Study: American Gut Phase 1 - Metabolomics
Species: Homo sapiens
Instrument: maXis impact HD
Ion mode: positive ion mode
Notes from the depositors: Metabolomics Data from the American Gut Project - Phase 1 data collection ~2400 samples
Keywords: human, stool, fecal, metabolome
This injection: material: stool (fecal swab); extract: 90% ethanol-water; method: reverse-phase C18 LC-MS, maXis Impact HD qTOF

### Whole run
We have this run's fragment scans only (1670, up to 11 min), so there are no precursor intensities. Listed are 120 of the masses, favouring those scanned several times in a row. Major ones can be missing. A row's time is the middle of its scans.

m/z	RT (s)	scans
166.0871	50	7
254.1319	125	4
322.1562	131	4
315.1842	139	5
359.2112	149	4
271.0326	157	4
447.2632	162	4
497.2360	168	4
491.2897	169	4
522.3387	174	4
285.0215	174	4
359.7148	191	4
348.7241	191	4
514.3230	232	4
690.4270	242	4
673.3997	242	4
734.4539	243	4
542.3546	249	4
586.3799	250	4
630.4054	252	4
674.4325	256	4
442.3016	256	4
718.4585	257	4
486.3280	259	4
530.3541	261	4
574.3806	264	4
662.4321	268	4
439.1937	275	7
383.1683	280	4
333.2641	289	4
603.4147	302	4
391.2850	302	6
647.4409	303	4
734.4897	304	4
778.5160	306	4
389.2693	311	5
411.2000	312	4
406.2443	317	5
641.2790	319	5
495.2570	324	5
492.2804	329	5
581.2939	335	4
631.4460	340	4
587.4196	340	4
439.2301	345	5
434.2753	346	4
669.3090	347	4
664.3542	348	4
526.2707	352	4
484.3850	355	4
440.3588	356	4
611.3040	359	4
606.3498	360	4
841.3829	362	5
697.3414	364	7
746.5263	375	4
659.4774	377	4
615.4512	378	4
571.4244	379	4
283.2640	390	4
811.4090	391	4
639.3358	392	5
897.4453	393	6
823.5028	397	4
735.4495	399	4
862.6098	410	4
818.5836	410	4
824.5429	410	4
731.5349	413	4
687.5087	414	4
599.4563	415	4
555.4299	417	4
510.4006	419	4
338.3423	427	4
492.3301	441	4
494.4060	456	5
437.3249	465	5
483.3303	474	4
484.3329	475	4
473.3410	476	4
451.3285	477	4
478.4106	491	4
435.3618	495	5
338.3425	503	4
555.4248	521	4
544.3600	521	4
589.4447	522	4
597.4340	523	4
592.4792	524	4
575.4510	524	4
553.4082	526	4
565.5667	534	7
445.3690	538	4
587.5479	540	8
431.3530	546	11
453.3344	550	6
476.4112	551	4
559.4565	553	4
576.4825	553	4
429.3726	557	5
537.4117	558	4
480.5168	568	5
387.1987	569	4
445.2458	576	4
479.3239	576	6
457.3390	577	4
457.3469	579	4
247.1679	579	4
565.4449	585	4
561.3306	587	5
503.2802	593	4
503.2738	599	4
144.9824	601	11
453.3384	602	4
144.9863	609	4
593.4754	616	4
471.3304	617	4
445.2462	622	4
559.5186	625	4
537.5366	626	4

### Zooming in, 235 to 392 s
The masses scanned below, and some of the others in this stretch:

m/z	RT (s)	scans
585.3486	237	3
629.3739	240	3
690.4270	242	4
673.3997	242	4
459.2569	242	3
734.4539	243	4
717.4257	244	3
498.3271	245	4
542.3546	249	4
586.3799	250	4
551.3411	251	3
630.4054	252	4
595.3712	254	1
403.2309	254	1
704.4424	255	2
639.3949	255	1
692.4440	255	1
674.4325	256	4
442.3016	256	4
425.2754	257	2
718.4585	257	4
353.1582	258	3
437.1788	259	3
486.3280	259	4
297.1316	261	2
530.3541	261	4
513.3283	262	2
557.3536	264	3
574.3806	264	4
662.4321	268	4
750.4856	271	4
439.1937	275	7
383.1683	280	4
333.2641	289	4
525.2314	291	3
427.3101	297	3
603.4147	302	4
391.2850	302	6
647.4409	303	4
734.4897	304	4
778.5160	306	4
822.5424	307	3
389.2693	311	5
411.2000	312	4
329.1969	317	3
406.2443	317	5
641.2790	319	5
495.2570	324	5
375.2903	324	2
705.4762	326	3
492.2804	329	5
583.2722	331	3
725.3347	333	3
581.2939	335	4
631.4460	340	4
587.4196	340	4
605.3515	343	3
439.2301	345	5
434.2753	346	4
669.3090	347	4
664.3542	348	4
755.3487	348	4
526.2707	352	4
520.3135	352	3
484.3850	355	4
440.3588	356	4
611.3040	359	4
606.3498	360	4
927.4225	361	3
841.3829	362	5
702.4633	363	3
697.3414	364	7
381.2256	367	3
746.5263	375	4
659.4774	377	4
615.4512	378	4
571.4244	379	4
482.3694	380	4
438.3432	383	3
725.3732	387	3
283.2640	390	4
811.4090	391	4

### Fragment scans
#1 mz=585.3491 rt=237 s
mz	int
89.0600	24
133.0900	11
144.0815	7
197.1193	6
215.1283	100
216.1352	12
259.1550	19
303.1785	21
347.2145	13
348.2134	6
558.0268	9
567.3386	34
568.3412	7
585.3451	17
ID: Ion C27H53O13+, likely [M+H]+ of C27H52O13; structure open.
Structure candidates for C27H52O13 [M+H]+, most likely first:
O=C(O)CCCCCCCC(=O)OCCOCCOCCOCCOCCOCCOCCOCCOCCO (in silico) 17%
O=C(CCCCCCCC(=O)OCCOCCOCCOCCOCCO)OCCOCCOCCOCCO (in silico) 4%
not listed 79%
Annotated peaks:
585.3451: C27H53O13+ (precursor)
567.3386: C27H51O12+ (H2O lost)
303.1785: C15H27O6+
259.1550: C13H23O5+
215.1283: C11H19O4+
89.0600: C4H9O2+

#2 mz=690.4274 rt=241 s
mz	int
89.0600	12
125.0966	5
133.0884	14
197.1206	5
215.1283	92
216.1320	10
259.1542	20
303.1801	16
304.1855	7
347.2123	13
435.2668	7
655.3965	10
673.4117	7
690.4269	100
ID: Ion C31H64NO15+, likely [M+NH4]+ of C31H60O15; structure open.
Structure candidates for C31H60O15 [M+NH4]+, most likely first:
O=C(O)CCCCCCCC(=O)OCCOCCOCCOCCOCCOCCOCCOCCOCCOCCOCCO (in silico) 19%
not listed 81%
Annotated peaks:
690.4269: C31H64NO15+ (precursor)
303.1801: C15H27O6+
259.1542: C13H23O5+
215.1283: C11H19O4+
125.0966: C8H13O+
89.0600: C4H9O2+

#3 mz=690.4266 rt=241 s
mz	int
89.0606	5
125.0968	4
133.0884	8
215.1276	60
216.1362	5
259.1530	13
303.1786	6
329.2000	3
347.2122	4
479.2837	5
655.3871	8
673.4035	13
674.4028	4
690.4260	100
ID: Ion C31H64NO15+, likely [M+NH4]+ of C31H60O15; structure open.
Structure candidates for C31H60O15 [M+NH4]+, most likely first:
O=C(O)CCCCCCCC(=O)OCCOCCOCCOCCOCCOCCOCCOCCOCCOCCOCCO (in silico) 19%
not listed 81%
Annotated peaks:
690.4260: C31H64NO15+ (precursor)
655.3871: C31H59O14+ (H2O + NH3 lost)
303.1786: C15H27O6+
259.1530: C13H23O5+
215.1276: C11H19O4+
125.0968: C8H13O+

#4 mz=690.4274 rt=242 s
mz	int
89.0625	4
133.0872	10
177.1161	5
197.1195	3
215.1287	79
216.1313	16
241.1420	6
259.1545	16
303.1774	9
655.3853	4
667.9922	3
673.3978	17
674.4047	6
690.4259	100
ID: Ion formula C31H64NO15+; adduct and structure open.
Annotated peaks:
690.4259: C31H64NO15+ (precursor)
673.3978: C31H61O15+ (NH3 lost)
655.3853: C31H59O14+ (H2O + NH3 lost)
259.1545: C13H23O5+
241.1420: C13H21O4+
215.1287: C14H17NO+•

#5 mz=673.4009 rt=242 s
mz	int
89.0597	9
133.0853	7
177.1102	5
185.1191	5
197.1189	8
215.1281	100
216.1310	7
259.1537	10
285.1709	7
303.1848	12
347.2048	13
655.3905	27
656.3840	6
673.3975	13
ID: Appears at about the same time as scan 2, and together they fit one molecule, C31H60O15, as [M+NH4]+ there and [M+H]+ here. That would make the ion C31H61O15+.
Structure candidates for C31H60O15 [M+H]+, most likely first:
O=C(O)CCCCCCCC(=O)OCCOCCOCCOCCOCCOCCOCCOCCOCCOCCOCCO (in silico) 22%
not listed 78%
Annotated peaks:
673.3975: C31H61O15+ (precursor)
655.3905: C31H59O14+ (H2O lost)
347.2048: C17H31O7+
259.1537: C13H23O5+
215.1281: C11H19O4+
89.0597: C4H9O2+

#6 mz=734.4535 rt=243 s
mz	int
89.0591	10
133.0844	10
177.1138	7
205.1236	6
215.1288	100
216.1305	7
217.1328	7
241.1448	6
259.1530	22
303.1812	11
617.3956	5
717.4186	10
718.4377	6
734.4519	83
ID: Ion formula C33H68NO16+; adduct and structure open.
Annotated peaks:
734.4519: C33H68NO16+ (precursor)
303.1812: C15H27O6+
259.1530: C13H23O5+
215.1288: C14H17NO+•
89.0591: C4H9O2+

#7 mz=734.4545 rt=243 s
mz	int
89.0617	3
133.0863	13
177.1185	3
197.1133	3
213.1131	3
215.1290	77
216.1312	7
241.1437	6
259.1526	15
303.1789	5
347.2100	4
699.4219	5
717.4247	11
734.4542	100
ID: Ion formula C33H68NO16+; adduct and structure open.
Annotated peaks:
734.4542: C33H68NO16+ (precursor)
717.4247: C33H65O16+ (NH3 lost)
303.1789: C15H27O6+
259.1526: C13H23O5+
241.1437: C13H21O4+
215.1290: C14H17NO+•

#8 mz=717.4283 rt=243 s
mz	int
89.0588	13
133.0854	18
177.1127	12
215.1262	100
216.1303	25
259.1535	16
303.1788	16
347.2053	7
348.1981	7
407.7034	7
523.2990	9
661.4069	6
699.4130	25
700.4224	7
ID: Ion C33H65O16+, likely [M+H]+ of C33H64O16; structure open.
Structure candidates for C33H64O16 [M+H]+, most likely first:
O=C(O)CCCCCCCC(=O)OCCOCCOCCOCCOCCOCCOCCOCCOCCOCCOCCOCCO (in silico) 21%
not listed 79%
Annotated peaks:
699.4130: C33H63O15+ (H2O lost)
347.2053: C17H31O7+
303.1788: C15H27O6+
259.1535: C13H23O5+
215.1262: C11H19O4+
177.1127: C8H17O4+
89.0588: C4H9O2+

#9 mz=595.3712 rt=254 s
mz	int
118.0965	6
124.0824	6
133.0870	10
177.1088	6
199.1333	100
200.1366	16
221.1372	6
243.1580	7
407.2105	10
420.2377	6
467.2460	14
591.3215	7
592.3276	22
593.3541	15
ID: Low-mass fragments fit 118.0965 C4H12N3O+.

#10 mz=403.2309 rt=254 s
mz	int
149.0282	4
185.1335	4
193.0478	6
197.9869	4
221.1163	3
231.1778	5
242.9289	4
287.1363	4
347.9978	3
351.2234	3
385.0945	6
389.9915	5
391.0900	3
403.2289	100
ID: Tentative composition C24H35O3S+. A better scan would help confirm this.

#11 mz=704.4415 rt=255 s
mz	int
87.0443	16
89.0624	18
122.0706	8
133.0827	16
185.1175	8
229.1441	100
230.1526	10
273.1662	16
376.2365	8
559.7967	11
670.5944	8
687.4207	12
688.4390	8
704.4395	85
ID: Ion C32H66NO15+, likely [M+NH4]+ of C32H62O15; structure open. A better scan would help confirm this.
Structure candidates for C32H62O15 [M+NH4]+, most likely first:
O=C(O)CCCCCCCCC(=O)OCCOCCOCCOCCOCCOCCOCCOCCOCCOCCOCCO (in silico) 9%
O=C(CCCCCCCCC(=O)OCCOCCOCCOCCOCCOCCO)OCCOCCOCCOCCOCCO (in silico) 3%
not listed 88%
Annotated peaks:
704.4395: C32H66NO15+ (precursor)
230.1526: C15H20NO+
229.1441: C12H21O4+
185.1175: C10H17O3+
87.0443: C4H7O2+

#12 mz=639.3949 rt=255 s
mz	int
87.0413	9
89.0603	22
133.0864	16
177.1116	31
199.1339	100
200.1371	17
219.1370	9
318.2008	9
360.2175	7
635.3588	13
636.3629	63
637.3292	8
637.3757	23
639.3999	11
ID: Low-mass fragments fit 89.0603 C4H9O2+. Often a marker: 89.0603 (polyethylene glycol unit); isomers are possible.

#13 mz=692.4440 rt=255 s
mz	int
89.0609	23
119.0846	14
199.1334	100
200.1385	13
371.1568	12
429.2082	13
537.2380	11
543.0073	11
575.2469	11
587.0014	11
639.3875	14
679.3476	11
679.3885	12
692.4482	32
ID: Tentative composition C31H66NO15+. Another ion of the same compound would help confirm this.

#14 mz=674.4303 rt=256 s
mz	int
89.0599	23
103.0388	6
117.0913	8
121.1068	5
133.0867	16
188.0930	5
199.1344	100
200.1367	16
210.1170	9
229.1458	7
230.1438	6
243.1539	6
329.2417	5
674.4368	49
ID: Tentative composition C31H64NO14+. A better scan would help confirm this.
Annotated peaks:
674.4368: C31H64NO14+ (precursor)
199.1344: C14H17N+•
117.0913: C6H13O2+
103.0388: C4H7O3+
89.0599: C4H9O2+

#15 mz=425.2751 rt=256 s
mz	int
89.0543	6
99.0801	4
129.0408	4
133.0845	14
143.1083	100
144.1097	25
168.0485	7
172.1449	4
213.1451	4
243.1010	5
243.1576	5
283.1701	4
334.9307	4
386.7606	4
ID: Tentative composition C20H41O9+. A better scan would help confirm this. Much of the strong signal is not assigned to this ion.

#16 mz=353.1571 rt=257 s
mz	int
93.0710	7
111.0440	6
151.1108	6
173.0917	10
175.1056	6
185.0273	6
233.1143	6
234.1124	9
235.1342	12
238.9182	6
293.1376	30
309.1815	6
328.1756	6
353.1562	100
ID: Tentative composition C16H26NaO7+.

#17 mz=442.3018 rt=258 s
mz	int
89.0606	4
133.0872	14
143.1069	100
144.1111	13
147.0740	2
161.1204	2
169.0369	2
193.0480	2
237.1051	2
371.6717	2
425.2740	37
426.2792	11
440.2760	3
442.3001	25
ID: [M+NH4]+ of C20H40O9, probably CCCCCC(=O)OCCOCCOCCOCCOCCOCCOCCO. Likely class: Fatty Acyls.
Structure candidates for C20H40O9 [M+NH4]+, most likely first:
CCCCCC(=O)OCCOCCOCCOCCOCCOCCOCCO 73%
not listed 27%
Annotated peaks:
442.3001: C20H44NO9+ (precursor)
425.2740: C20H41O9+ (NH3 lost)
143.1069: C8H15O2+

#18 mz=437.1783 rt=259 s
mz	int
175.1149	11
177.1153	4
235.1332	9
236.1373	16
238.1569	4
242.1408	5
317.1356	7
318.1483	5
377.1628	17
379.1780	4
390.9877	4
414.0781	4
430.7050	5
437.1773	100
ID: Tentative composition C20H30NaO9+.

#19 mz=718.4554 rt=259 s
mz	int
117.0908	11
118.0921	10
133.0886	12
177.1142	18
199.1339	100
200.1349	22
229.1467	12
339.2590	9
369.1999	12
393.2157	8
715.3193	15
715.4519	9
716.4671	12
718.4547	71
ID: Tentative composition C33H68NO15+. A better scan would help confirm this.

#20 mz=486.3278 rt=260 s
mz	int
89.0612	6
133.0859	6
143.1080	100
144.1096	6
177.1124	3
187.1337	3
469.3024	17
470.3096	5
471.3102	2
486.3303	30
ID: Tentative composition C22H48NO10+. Another ion of the same compound would help confirm this.

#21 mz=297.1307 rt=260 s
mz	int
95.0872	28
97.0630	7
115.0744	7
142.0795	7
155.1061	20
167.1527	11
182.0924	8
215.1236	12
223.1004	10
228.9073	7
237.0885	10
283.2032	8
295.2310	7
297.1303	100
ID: Ion formula C13H22NaO6+; adduct and structure open. A better scan would help confirm this.

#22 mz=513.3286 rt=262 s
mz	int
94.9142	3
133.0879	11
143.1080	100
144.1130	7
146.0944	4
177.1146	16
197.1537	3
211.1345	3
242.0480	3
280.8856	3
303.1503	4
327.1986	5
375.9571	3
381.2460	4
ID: Ion formula C24H49O11+; adduct and structure open. A better scan would help confirm this.

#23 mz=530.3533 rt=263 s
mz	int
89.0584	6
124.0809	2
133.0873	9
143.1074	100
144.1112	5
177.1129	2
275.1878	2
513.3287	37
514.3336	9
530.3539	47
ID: Ion formula C24H52NO11+; adduct and structure open. A better scan would help confirm this.

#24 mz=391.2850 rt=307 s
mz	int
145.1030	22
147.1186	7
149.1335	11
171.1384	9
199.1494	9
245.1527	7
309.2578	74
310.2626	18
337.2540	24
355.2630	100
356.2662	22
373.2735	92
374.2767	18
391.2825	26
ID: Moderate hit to 12-Ketolithocholic acid, CC(CCC(=O)O)C1CCC2C3CCC4CC(O)CCC4(C)C3CC(=O)C12C; C24H38O4 as [M+H]+. The formula is firmer than the structure. Belongs to Steroids and steroid derivatives.
Annotated peaks:
391.2825: C24H39O4+ (precursor)
373.2735: C24H37O3+ (H2O lost)
355.2630: C24H35O2+ (2 H2O lost)
337.2540: C24H33O+ (3 H2O lost)
309.2578: C23H33+
245.1527: C16H21O2+

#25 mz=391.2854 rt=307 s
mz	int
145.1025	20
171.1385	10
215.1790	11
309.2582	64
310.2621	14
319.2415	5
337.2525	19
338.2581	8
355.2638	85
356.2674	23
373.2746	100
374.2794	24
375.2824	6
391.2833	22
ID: Neutral formula C24H38O4 ([M+H]+); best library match 12-Ketolithocholic acid, SMILES C1C(O)CCC2(C)C1CCC1C2CC(=O)C2(C)C(C(C)CCC(=O)O)CCC12. (Steroids and steroid derivatives).
Annotated peaks:
391.2833: C24H39O4+ (precursor)
373.2746: C24H37O3+ (H2O lost)
355.2638: C24H35O2+ (2 H2O lost)
337.2525: C24H33O+ (3 H2O lost)
319.2415: C24H31+
309.2582: C23H33+
215.1790: C16H23+

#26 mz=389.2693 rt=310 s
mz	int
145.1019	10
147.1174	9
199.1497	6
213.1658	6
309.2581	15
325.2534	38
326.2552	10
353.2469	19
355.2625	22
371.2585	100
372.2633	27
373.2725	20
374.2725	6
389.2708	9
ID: Ion formula C24H37O4+; adduct and structure open. Likely class: Steroids and steroid derivatives.
Annotated peaks:
389.2708: C24H37O4+ (precursor)
371.2585: C24H35O3+ (H2O lost)
353.2469: C24H33O2+ (2 H2O lost)
325.2534: C23H33O+ (CH2O2 + H2O lost)
309.2581: C23H33+ (CH4O4 lost)
147.1174: C11H15+
145.1019: C11H13+

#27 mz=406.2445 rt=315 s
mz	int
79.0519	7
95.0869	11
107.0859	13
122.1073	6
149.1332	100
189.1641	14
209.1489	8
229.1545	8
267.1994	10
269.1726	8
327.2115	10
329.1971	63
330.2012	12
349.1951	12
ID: Ion C19H36NO8+, likely [M+NH4]+ of C19H32O8; structure open. Likely class: Carboxylic acids and derivatives.
Annotated peaks:
329.1971: C17H29O6+ (C2H7NO2 lost)
269.1726: C15H25O4+
189.1641: C14H21+
149.1332: C11H17+
107.0859: C8H11+

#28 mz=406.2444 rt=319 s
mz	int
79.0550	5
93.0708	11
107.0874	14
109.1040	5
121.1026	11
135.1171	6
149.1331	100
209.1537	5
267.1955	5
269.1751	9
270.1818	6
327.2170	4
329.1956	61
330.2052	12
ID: Ion C19H36NO8+, likely [M+NH4]+ of C19H32O8; structure open. Likely class: Carboxylic acids and derivatives.
Annotated peaks:
329.1956: C17H29O6+ (C2H7NO2 lost)
327.2170: C18H31O5+ (CH5NO3 lost)
269.1751: C15H25O4+
267.1955: C16H27O3+
209.1537: C13H21O2+
149.1331: C11H17+
135.1171: C10H15+
79.0550: C6H7+

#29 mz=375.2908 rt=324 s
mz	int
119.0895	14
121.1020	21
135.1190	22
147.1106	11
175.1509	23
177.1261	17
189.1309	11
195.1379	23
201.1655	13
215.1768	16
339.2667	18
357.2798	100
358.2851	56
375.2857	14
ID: Ion formula C24H39O3+; adduct and structure open. Likely class: Steroids and steroid derivatives.
Annotated peaks:
375.2857: C24H39O3+ (precursor)
358.2851: C24H38O2+•
357.2798: C24H37O2+ (H2O lost)
339.2667: C24H35O+ (2 H2O lost)
195.1379: C12H19O2+
177.1261: C12H17O+

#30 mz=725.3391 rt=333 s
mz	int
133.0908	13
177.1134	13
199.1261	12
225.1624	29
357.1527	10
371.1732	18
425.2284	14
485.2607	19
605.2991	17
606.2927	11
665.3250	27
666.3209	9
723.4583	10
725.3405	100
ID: Formula C39H45FN8O3S ([M+H]+), rings plus double bonds: 21. No structure assigned.
Annotated peaks:
725.3405: C39H46FN8O3S+ (precursor)
666.3209: C37H44N7O3S+ (C2H2FN lost)
665.3250: C38H45N6O3S+ (CHFN2 lost)
225.1624: C17H21+

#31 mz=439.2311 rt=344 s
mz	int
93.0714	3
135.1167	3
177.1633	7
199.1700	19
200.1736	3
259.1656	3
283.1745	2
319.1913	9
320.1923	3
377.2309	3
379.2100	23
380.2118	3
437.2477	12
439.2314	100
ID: Ion C21H36NaO8+, likely [M+Na]+ of C21H36O8; structure open. Likely class: Carboxylic acids and derivatives.
Annotated peaks:
439.2314: C21H36NaO8+ (precursor)
377.2309: C20H34NaO5+ (CH2O3 lost)
319.1913: C19H27O4+
283.1745: C12H27O7+
259.1656: C15H24NaO2+
199.1700: C12H23O2+
177.1633: C13H21+
135.1167: C10H15+

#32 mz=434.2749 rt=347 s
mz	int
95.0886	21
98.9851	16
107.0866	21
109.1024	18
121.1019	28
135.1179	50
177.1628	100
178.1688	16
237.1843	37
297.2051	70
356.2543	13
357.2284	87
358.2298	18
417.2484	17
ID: Comes out with scan 31, and the two masses fit one molecule, C21H36O8, as [M+Na]+ there and [M+NH4]+ here. The ion is then C21H40NO8+.
Structure candidates for C21H36O8 [M+NH4]+, most likely first:
[7-acetyloxy-4,4-bis(3-acetyloxypropyl)heptyl] acetate, CC(=O)OCCCC(CCCOC(C)=O)(CCCOC(C)=O)CCCOC(C)=O 7%
[(2S,3S,4R)-2,3,4-triacetyloxytridecyl] acetate, CCCCCCCCCC(OC(C)=O)C(OC(C)=O)C(COC(C)=O)OC(C)=O 5%
not listed 88%
Annotated peaks:
417.2484: C21H37O8+ (NH3 lost)
357.2284: C19H33O6+ (C2H7NO2 lost)
297.2051: C17H29O4+
237.1843: C15H25O2+
177.1628: C13H21+
121.1019: C9H13+

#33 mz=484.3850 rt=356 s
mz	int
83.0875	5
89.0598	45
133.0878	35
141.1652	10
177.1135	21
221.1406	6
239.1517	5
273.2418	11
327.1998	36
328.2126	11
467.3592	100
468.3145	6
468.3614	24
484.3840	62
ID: Ion formula C24H54NO8+; adduct and structure open. Likely class: Organooxygen compounds.
Annotated peaks:
484.3840: C24H54NO8+ (precursor)
467.3592: C24H51O8+ (NH3 lost)
327.1998: C14H31O8+
177.1135: C11H15NO+•
89.0598: C4H9O2+

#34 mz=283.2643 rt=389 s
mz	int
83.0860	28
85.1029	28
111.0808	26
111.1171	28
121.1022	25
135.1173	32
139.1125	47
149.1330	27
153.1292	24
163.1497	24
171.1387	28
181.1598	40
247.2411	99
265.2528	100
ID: Ion formula C18H35O2+; adduct and structure open.
Annotated peaks:
265.2528: C18H33O+ (H2O lost)
247.2411: C18H31+ (2 H2O lost)
149.1330: C11H17+
135.1173: C10H15+
111.1171: C8H15+
111.0808: C7H11O+
83.0860: C6H11+

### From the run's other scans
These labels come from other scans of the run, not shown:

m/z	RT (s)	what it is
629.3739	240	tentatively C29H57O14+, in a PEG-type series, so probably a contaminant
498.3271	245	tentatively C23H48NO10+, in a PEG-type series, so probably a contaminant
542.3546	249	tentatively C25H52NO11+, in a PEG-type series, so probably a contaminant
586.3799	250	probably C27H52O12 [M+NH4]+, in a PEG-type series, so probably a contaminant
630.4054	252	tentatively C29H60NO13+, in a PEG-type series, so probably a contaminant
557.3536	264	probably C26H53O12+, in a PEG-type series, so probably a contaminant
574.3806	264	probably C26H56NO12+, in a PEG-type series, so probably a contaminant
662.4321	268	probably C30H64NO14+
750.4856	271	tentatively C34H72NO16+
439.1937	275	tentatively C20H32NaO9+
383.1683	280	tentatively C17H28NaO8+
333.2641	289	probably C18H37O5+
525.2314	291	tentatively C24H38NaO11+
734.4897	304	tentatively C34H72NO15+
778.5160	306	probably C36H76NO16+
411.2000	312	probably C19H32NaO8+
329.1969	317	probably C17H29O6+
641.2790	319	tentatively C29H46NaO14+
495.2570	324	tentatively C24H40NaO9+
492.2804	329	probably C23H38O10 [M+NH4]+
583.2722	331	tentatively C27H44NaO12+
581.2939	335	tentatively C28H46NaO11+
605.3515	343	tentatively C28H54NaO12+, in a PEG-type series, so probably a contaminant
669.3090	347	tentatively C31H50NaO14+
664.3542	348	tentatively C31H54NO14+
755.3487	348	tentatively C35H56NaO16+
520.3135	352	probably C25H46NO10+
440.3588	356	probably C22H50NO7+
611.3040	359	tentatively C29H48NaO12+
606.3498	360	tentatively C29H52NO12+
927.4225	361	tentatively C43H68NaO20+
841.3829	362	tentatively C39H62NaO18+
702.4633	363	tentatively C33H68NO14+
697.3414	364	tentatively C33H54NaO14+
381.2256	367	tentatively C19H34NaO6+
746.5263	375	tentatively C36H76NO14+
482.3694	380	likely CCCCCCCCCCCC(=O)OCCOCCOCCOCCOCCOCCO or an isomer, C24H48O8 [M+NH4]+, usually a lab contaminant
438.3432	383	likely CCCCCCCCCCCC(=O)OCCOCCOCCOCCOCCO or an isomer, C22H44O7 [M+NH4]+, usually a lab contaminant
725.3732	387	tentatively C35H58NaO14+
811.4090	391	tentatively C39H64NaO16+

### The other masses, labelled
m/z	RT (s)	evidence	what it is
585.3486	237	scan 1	probably C27H52O13 [M+H]+, in a PEG-type series, so probably a contaminant
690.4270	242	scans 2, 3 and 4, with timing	probably [M+NH4]+ of the molecule that gives 673.3997 (C31H60O15), in a PEG-type series, so probably a contaminant
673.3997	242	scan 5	probably C31H60O15 [M+H]+, in a PEG-type series, so probably a contaminant
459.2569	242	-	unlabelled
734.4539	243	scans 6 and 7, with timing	probably [M+NH4]+ of the molecule that gives 717.4257 (C33H64O16), in a PEG-type series, so probably a contaminant
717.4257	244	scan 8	probably C33H64O16 [M+H]+, in a PEG-type series, so probably a contaminant
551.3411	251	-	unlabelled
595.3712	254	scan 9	unlabelled
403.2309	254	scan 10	tentatively C24H35O3S+
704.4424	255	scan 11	probably C32H62O15 [M+NH4]+
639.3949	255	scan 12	unlabelled
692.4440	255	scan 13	tentatively C31H66NO15+
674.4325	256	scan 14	tentatively C31H64NO14+, in a PEG-type series, so probably a contaminant
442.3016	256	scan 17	likely CCCCCC(=O)OCCOCCOCCOCCOCCOCCOCCO, C20H40O9 [M+NH4]+, usually a lab contaminant
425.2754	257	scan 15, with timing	probably [M+H]+ of the molecule that gives 442.3016 (likely CCCCCC(=O)OCCOCCOCCOCCOCCOCCOCCO), usually a lab contaminant
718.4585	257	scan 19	tentatively C33H68NO15+, in a PEG-type series, so probably a contaminant
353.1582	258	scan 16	tentatively C16H26NaO7+
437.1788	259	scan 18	tentatively C20H30NaO9+
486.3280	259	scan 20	tentatively C22H48NO10+, in a PEG-type series, so probably a contaminant
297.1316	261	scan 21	probably C13H22NaO6+
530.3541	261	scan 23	probably C24H52NO11+, in a PEG-type series, so probably a contaminant
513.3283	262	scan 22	probably C24H49O11+, in a PEG-type series, so probably a contaminant
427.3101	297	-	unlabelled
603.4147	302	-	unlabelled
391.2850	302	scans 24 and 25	putatively 12-Ketolithocholic acid, C24H38O4 [M+H]+
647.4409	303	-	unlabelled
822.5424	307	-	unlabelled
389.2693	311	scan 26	C24H37O4+
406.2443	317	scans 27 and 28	probably C19H32O8 [M+NH4]+
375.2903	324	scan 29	C24H39O3+
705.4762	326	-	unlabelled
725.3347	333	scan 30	probably C39H45FN8O3S [M+H]+
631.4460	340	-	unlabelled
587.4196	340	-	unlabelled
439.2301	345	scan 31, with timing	probably [M+Na]+ of the molecule that gives 434.2753 (C21H36O8)
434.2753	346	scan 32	probably C21H36O8 [M+NH4]+
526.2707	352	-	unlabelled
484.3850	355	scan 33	C24H54NO8+
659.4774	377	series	probably an ethoxylated polymer, in a series 44.026 Da apart in neutral mass
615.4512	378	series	probably an ethoxylated polymer, in a series 44.026 Da apart in neutral mass
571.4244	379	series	probably an ethoxylated polymer, in a series 44.026 Da apart in neutral mass
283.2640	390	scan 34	C18H35O2+

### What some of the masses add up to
- At 242 s, 2 masses probably come from one molecule, C31H60O15, in a PEG-type series, so probably a contaminant: 673.3997 [M+H]+ and 690.4270 [M+NH4]+.
- At 244 s, 2 masses probably come from one molecule, C33H64O16, in a PEG-type series, so probably a contaminant: 717.4257 [M+H]+ and 734.4539 [M+NH4]+.
- At 256 s, 2 masses probably come from one molecule, likely CCCCCC(=O)OCCOCCOCCOCCOCCOCCOCCO (C20H40O9), usually a lab contaminant: 442.3016 [M+NH4]+ and 425.2754 [M+H]+.
- At 346 s, 2 masses probably come from one molecule, C21H36O8: 434.2753 [M+NH4]+ and 439.2301 [M+Na]+.